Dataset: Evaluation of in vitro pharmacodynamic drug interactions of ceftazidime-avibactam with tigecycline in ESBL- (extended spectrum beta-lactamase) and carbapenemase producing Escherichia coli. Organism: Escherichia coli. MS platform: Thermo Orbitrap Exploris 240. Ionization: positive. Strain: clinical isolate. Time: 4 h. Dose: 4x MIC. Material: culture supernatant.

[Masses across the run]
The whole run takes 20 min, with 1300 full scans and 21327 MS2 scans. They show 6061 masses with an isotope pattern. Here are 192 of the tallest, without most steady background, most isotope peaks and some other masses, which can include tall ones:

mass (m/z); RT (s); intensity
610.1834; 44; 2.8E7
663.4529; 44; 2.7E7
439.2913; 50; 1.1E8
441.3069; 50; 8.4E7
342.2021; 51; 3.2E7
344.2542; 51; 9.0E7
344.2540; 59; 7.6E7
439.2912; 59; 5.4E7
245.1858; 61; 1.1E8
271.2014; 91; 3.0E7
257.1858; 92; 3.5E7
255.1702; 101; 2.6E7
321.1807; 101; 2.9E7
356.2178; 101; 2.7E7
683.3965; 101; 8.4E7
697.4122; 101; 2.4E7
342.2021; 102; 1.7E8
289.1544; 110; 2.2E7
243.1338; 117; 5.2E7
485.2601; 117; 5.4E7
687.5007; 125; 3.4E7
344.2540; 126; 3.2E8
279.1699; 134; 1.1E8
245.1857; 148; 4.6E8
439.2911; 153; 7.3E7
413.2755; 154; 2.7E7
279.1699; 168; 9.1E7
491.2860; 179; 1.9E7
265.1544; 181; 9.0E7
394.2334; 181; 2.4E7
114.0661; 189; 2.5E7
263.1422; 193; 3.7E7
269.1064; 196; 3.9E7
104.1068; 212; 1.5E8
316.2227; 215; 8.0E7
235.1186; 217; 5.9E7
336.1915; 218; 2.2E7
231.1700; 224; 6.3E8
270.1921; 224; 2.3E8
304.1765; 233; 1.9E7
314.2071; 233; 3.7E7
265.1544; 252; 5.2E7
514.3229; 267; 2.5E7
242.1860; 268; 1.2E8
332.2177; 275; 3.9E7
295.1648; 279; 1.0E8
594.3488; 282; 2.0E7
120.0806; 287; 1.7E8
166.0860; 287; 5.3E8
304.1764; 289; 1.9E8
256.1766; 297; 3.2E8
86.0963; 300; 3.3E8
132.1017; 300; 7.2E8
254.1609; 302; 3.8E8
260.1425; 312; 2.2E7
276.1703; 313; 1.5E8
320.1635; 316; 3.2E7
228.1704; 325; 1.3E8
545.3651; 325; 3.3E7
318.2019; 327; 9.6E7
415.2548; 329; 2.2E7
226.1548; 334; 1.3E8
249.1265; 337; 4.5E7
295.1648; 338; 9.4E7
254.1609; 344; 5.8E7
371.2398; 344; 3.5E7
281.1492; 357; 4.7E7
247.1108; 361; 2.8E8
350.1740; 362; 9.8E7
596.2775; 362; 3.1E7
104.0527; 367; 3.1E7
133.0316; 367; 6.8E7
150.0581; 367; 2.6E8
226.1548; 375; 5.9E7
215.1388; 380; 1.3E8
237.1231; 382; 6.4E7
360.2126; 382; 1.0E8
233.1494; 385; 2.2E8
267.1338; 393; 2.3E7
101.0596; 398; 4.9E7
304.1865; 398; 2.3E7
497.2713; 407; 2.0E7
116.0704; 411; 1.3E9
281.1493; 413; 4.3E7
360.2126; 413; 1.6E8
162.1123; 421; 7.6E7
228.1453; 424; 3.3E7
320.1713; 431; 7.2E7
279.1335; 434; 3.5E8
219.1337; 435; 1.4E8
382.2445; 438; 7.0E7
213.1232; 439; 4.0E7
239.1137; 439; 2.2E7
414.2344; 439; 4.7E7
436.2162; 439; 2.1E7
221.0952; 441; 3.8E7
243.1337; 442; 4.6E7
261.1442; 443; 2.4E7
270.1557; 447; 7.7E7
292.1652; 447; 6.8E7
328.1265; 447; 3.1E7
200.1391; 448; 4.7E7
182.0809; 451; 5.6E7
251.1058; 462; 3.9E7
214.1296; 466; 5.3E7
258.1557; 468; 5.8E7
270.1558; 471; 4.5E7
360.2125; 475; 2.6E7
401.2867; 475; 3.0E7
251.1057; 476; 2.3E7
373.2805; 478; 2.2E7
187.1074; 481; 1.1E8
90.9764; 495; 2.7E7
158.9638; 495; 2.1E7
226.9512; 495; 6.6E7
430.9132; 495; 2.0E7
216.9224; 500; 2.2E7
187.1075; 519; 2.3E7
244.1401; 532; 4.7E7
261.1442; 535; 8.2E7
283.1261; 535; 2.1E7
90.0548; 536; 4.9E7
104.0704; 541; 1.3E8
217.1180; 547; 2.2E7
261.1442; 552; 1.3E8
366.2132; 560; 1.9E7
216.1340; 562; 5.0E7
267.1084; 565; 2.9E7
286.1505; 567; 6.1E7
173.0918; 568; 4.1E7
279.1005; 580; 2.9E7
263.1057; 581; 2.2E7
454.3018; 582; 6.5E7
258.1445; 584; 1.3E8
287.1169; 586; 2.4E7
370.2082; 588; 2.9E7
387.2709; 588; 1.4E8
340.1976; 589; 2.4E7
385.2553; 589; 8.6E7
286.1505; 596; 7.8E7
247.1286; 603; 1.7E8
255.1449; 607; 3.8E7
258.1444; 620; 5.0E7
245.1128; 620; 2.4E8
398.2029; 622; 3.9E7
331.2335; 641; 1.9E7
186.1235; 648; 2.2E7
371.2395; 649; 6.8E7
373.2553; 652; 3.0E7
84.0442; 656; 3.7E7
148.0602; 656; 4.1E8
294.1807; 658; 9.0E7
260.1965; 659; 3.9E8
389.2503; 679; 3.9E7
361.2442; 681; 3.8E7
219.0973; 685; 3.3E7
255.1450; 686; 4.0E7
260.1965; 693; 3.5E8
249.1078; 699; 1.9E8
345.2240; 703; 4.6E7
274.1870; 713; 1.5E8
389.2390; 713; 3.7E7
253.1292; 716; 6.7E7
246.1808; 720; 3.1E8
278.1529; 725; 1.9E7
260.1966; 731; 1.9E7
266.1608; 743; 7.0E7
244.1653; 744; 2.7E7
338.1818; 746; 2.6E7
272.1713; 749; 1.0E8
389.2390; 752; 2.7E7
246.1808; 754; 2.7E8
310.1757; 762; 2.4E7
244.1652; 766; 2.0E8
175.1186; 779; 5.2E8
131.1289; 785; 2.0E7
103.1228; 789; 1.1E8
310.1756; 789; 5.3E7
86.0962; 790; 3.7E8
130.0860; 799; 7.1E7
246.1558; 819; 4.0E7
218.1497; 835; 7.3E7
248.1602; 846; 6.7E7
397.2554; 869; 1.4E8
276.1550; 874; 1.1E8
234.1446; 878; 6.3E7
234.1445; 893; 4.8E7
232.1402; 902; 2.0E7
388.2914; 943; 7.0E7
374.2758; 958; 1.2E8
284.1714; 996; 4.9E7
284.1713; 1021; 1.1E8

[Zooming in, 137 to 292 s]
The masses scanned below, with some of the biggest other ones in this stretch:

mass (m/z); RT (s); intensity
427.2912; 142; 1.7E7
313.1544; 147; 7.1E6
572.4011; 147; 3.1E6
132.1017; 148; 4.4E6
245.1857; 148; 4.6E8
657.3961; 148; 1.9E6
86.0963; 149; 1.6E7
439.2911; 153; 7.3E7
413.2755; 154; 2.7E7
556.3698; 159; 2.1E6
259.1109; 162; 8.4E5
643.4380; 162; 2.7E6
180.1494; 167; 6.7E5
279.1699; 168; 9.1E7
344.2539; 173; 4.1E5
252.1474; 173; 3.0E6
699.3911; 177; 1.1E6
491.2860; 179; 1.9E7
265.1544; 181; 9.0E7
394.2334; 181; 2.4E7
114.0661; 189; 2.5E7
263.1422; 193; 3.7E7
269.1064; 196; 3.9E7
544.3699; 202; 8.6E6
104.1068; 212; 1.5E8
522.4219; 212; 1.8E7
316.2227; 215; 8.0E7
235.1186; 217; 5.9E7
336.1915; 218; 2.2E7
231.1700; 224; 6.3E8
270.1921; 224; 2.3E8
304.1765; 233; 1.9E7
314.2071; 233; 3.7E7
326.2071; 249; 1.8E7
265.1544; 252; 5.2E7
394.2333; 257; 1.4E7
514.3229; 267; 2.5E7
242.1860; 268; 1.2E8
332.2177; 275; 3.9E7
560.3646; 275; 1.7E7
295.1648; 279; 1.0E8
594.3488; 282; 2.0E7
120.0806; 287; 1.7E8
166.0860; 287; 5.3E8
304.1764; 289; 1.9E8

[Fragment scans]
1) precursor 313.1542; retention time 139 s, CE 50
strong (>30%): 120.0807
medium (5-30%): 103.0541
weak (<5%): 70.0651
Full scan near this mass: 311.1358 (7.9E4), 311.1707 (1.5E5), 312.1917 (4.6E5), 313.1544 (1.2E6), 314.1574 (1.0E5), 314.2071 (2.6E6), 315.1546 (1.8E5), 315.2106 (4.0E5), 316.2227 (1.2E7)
Likely Phe-Phe, NC(Cc1ccccc1)C(=O)NC(Cc1ccccc1)C(=O)O or a close isomer (C18H20N2O3, [M+H]+). Estimated probability 0.82. Likely class: Carboxylic acids and derivatives.
Peaks:
m/z 103.0541 C8H7+
m/z 120.0807 C8H10N+

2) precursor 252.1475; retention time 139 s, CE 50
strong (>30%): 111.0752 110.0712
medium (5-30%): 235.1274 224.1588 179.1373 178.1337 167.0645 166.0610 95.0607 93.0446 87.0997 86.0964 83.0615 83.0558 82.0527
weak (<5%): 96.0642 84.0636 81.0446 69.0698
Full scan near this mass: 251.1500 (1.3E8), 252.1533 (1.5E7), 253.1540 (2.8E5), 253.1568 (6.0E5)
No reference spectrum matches. No formula scored well. Low-mass fragments fit 110.0712 C5H8N3+, 95.0607 C5H7N2+, 93.0446 C5H5N2+, 86.0964 C5H12N+. Possible markers: 110.0712 (histidine immonium), 86.0964 (leucine or isoleucine immonium). The spectrum may be mixed.

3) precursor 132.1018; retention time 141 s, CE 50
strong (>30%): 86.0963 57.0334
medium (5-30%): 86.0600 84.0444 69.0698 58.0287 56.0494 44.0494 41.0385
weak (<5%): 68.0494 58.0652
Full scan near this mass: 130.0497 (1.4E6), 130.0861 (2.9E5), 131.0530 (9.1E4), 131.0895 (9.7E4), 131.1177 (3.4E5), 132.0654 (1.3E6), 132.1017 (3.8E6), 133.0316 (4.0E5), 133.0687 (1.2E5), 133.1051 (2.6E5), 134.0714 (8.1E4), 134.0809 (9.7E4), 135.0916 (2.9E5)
Likely Leucine, CC(C)CC(N)C(=O)O or a close isomer (C6H13NO2, [M+H]+). Estimated probability 0.84. Likely class: Carboxylic acids and derivatives.
Peaks:
m/z 41.0385 C3H5+ loss of C3H9NO2
m/z 44.0494 C2H6N+ loss of C4H8O2
m/z 56.0494 C3H6N+ loss of C3H8O2
m/z 57.0334 C3H5O+ loss of C3H9NO
m/z 58.0287 C2H4NO+ loss of C4H10O
m/z 58.0652 C3H8N+ loss of C3H6O2
m/z 68.0494 C4H6N+
m/z 69.0698 C5H9+ loss of CH5NO2
m/z 84.0444 C4H6NO+
m/z 86.0600 C4H8NO+ loss of C2H6O
m/z 86.0963 C5H12N+ loss of CH2O2

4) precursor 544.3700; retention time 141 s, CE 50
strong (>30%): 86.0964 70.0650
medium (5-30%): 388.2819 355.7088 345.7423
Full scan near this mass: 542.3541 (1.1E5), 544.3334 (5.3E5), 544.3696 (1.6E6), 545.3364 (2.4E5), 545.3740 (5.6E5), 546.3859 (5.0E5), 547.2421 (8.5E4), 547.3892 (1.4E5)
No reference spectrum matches. No formula scored well. Low-mass fragments fit 86.0964 C5H12N+, 70.0650 C4H8N+. Possible markers: 86.0964 (leucine or isoleucine immonium), 70.0650 (proline immonium).

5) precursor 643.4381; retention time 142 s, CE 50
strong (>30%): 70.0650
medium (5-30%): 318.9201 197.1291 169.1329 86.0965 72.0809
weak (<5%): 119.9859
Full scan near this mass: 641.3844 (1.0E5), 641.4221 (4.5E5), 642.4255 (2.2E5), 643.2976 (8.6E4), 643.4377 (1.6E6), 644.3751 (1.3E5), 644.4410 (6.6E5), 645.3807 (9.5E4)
Tentative composition C31H59N6O8+. Estimated probability 0.57.
Peaks:
m/z 70.0650 C4H8N+
m/z 72.0809 C4H10N+
m/z 86.0965 C5H12N+
m/z 169.1329 C9H17N2O+
m/z 197.1291 C10H17N2O2+

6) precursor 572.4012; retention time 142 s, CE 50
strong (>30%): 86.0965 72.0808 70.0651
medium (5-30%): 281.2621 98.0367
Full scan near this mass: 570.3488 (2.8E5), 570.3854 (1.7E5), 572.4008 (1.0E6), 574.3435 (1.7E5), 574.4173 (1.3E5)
Tentative composition C28H54N5O7+. A better scan would help confirm this. Estimated probability 0.80.
Peaks:
m/z 70.0651 C4H8N+
m/z 72.0808 C4H10N+
m/z 86.0965 C5H12N+

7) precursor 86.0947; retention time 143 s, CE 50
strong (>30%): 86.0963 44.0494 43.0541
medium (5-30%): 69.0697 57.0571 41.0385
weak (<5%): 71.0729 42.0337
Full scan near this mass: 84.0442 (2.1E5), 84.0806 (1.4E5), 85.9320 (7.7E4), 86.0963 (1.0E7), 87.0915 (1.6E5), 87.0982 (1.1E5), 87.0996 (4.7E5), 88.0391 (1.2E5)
Ion C5H12N+, likely [M+H]+ of C5H11N; structure open. Estimated probability 0.83.
Peaks:
m/z 41.0385 C3H5+ loss of C2H7N
m/z 42.0337 C2H4N+ loss of C3H8
m/z 43.0541 C3H7+ loss of C2H5N
m/z 44.0494 C2H6N+ loss of C3H6
m/z 69.0697 C5H9+ loss of NH3
m/z 86.0963 C5H12N+ precursor
Structure candidates for C5H11N [M+H]+, most likely first:
Piperidine, C1CCNCC1: 11%
something else: 89%

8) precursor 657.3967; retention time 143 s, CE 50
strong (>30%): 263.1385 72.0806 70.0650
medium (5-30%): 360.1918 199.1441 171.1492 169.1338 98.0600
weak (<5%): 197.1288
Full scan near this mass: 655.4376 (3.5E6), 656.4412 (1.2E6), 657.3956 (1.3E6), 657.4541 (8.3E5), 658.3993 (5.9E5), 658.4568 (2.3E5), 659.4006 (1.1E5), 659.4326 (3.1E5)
Tentatively CC(C)C(N)C(=O)NC(C(=O)NC(C(=O)N1CCCC1C(=O)N1CCCC1C(=O)NC(Cc1ccccc1)C(=O)O)C(C)C)C(C)C or a related isomer (C34H52N6O7, [M+H]+). Estimated probability 0.66. Likely class: Polypeptides.
Peaks:
m/z 70.0650 C4H8N+
m/z 72.0806 C4H10N+
m/z 98.0600 C5H8NO+
m/z 169.1338 C9H17N2O+
m/z 171.1492 C9H19N2O+
m/z 197.1288 C10H17N2O2+
m/z 199.1441 C10H19N2O2+
m/z 263.1385 C14H19N2O3+
m/z 360.1918 C19H26N3O4+

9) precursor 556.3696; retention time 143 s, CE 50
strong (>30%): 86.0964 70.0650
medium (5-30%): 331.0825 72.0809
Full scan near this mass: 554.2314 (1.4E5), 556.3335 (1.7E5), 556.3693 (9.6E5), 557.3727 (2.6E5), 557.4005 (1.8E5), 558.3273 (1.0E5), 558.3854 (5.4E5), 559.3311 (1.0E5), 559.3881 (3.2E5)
Tentative composition C27H50N5O7+. A better scan would help confirm this. Estimated probability 0.70.
Peaks:
m/z 70.0650 C4H8N+
m/z 72.0809 C4H10N+
m/z 86.0964 C5H12N+

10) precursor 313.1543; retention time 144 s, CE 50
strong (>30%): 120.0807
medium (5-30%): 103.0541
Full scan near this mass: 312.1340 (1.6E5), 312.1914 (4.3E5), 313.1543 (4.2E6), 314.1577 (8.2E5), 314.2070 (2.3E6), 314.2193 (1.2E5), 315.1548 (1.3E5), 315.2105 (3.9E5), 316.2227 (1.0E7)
Likely Phe-Phe, NC(Cc1ccccc1)C(=O)NC(Cc1ccccc1)C(=O)O or a close isomer (C18H20N2O3, [M+H]+). Estimated probability 0.82. Likely class: Carboxylic acids and derivatives.
Peaks:
m/z 103.0541 C8H7+
m/z 120.0807 C8H10N+

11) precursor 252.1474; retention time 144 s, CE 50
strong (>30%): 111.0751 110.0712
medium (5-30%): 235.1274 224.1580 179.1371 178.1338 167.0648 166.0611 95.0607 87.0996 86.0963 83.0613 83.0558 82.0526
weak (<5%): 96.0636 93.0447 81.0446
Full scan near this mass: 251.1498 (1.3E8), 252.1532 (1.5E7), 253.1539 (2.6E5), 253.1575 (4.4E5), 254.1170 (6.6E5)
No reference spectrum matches. No formula scored well. Low-mass fragments fit 110.0712 C5H8N3+, 95.0607 C5H7N2+, 86.0963 C5H12N+. Possible markers: 110.0712 (histidine immonium), 86.0963 (leucine or isoleucine immonium). The spectrum may be mixed.

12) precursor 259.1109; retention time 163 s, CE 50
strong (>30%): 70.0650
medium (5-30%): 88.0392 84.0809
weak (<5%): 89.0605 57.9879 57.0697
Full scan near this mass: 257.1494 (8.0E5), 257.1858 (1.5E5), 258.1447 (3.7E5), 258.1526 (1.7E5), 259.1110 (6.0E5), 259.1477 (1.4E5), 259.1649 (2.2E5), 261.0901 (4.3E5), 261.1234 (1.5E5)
C11H19N2O3S+ fits the precursor's mass; [M+H]+ of C11H18N2O3S. Structure not assigned.
Peaks:
m/z 70.0650 C4H8N+
m/z 84.0809 C5H10N+
m/z 88.0392 C3H6NO2+

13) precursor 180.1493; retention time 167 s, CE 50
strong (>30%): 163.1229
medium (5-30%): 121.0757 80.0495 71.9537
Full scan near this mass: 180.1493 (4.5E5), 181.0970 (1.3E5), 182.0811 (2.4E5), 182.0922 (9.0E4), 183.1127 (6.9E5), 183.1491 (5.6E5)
Ion C10H18N3+, likely [M+H]+ of C10H17N3; structure open. Estimated probability 0.95.
Peaks:
m/z 80.0495 C5H6N+
m/z 121.0757 C7H9N2+ loss of C3H9N
m/z 163.1229 C10H15N2+ loss of NH3

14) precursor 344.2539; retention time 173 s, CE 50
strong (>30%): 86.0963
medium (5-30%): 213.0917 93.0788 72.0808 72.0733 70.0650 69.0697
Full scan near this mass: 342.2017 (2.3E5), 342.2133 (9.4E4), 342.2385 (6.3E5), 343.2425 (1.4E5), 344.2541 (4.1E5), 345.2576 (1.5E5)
The ion is C17H34N3O4+. Estimated probability 0.99.
Peaks:
m/z 69.0697 C5H9+
m/z 70.0650 C4H8N+
m/z 72.0808 C4H10N+
m/z 86.0963 C5H12N+

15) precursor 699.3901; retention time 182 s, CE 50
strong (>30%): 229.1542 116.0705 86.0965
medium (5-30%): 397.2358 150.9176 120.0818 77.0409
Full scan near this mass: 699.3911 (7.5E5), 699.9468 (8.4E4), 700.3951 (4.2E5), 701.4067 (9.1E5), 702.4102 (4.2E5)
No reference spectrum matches. Formula candidates: C41H52FN4O5+ 0.22. Low-mass fragments fit 116.0705 C5H10NO2+, 86.0965 C5H12N+. Possible markers: 86.0965 (leucine or isoleucine immonium).

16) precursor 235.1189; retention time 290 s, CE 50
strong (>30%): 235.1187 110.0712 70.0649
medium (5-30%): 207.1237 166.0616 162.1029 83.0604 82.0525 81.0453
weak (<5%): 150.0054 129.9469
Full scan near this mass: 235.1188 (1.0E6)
Level 2: Cyclo(his-pro) | C11H14N4O2 | [M+H]+ | O=C1NC(Cc2cnc[nH]2)C(=O)N2CCCC12. Belongs to Carboxylic acids and derivatives.
Peaks:
m/z 70.0649 C4H8N+
m/z 81.0453 C4H5N2+
m/z 83.0604 C4H7N2+
m/z 110.0712 C5H8N3+
m/z 162.1029 C9H12N3+ loss of C2H3NO2
m/z 166.0616 C7H8N3O2+ loss of C4H7N
m/z 207.1237 C10H15N4O+ loss of CO
m/z 235.1187 C11H15N4O2+ precursor

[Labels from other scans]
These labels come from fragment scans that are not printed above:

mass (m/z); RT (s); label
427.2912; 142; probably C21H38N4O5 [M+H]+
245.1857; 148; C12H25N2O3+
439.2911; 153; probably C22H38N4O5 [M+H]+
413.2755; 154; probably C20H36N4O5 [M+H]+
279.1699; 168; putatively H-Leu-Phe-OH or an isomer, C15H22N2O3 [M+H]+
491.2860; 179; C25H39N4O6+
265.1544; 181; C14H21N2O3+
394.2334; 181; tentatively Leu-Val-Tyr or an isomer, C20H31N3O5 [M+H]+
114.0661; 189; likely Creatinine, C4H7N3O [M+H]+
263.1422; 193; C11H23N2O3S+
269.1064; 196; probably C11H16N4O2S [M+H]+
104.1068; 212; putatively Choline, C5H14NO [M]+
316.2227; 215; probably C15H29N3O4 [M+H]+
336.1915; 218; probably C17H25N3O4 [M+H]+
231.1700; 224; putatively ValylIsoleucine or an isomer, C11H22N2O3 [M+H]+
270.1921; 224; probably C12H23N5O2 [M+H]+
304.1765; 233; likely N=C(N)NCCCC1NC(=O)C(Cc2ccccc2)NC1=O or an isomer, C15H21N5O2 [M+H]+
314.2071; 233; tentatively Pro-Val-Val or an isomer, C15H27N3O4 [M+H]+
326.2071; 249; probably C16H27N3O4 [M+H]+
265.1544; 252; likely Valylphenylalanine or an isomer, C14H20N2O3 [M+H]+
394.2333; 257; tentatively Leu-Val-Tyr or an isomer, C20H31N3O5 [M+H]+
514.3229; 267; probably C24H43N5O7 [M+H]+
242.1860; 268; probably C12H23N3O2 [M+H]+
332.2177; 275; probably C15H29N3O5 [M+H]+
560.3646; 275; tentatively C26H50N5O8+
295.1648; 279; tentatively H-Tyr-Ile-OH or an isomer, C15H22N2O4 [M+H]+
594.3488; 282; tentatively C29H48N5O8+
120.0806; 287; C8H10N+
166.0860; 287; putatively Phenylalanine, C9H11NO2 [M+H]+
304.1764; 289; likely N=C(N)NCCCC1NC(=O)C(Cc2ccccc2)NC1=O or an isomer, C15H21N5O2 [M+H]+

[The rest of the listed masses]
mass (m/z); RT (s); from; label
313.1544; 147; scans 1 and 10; likely Phe-Phe or an isomer, C18H20N2O3 [M+H]+
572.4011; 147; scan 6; tentatively C28H54N5O7+
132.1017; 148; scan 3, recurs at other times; likely Leucine or an isomer, C6H13NO2 [M+H]+ (perhaps background, or a peak's tail)
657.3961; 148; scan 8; tentatively CC(C)C(N)C(=O)NC(C(=O)NC(C(=O)N1CCCC1C(=O)N1CCCC1C(=O)NC(Cc1ccccc1)C(=O)O)C(C)C)C(C)C or an isomer, C34H52N6O7 [M+H]+
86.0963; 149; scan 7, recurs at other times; probably C5H11N [M+H]+ (perhaps background, or a peak's tail)
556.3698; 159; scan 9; tentatively C27H50N5O7+
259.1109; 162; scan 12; probably C11H18N2O3S [M+H]+
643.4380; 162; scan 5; tentatively C31H59N6O8+
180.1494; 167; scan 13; probably C10H17N3 [M+H]+
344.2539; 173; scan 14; C17H34N3O4+
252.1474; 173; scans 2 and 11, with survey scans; probably an isotope peak of 251.1500
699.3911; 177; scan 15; not assigned
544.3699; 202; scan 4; not assigned
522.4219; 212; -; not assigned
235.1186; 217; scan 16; putatively Cyclo(his-pro), C11H14N4O2 [M+H]+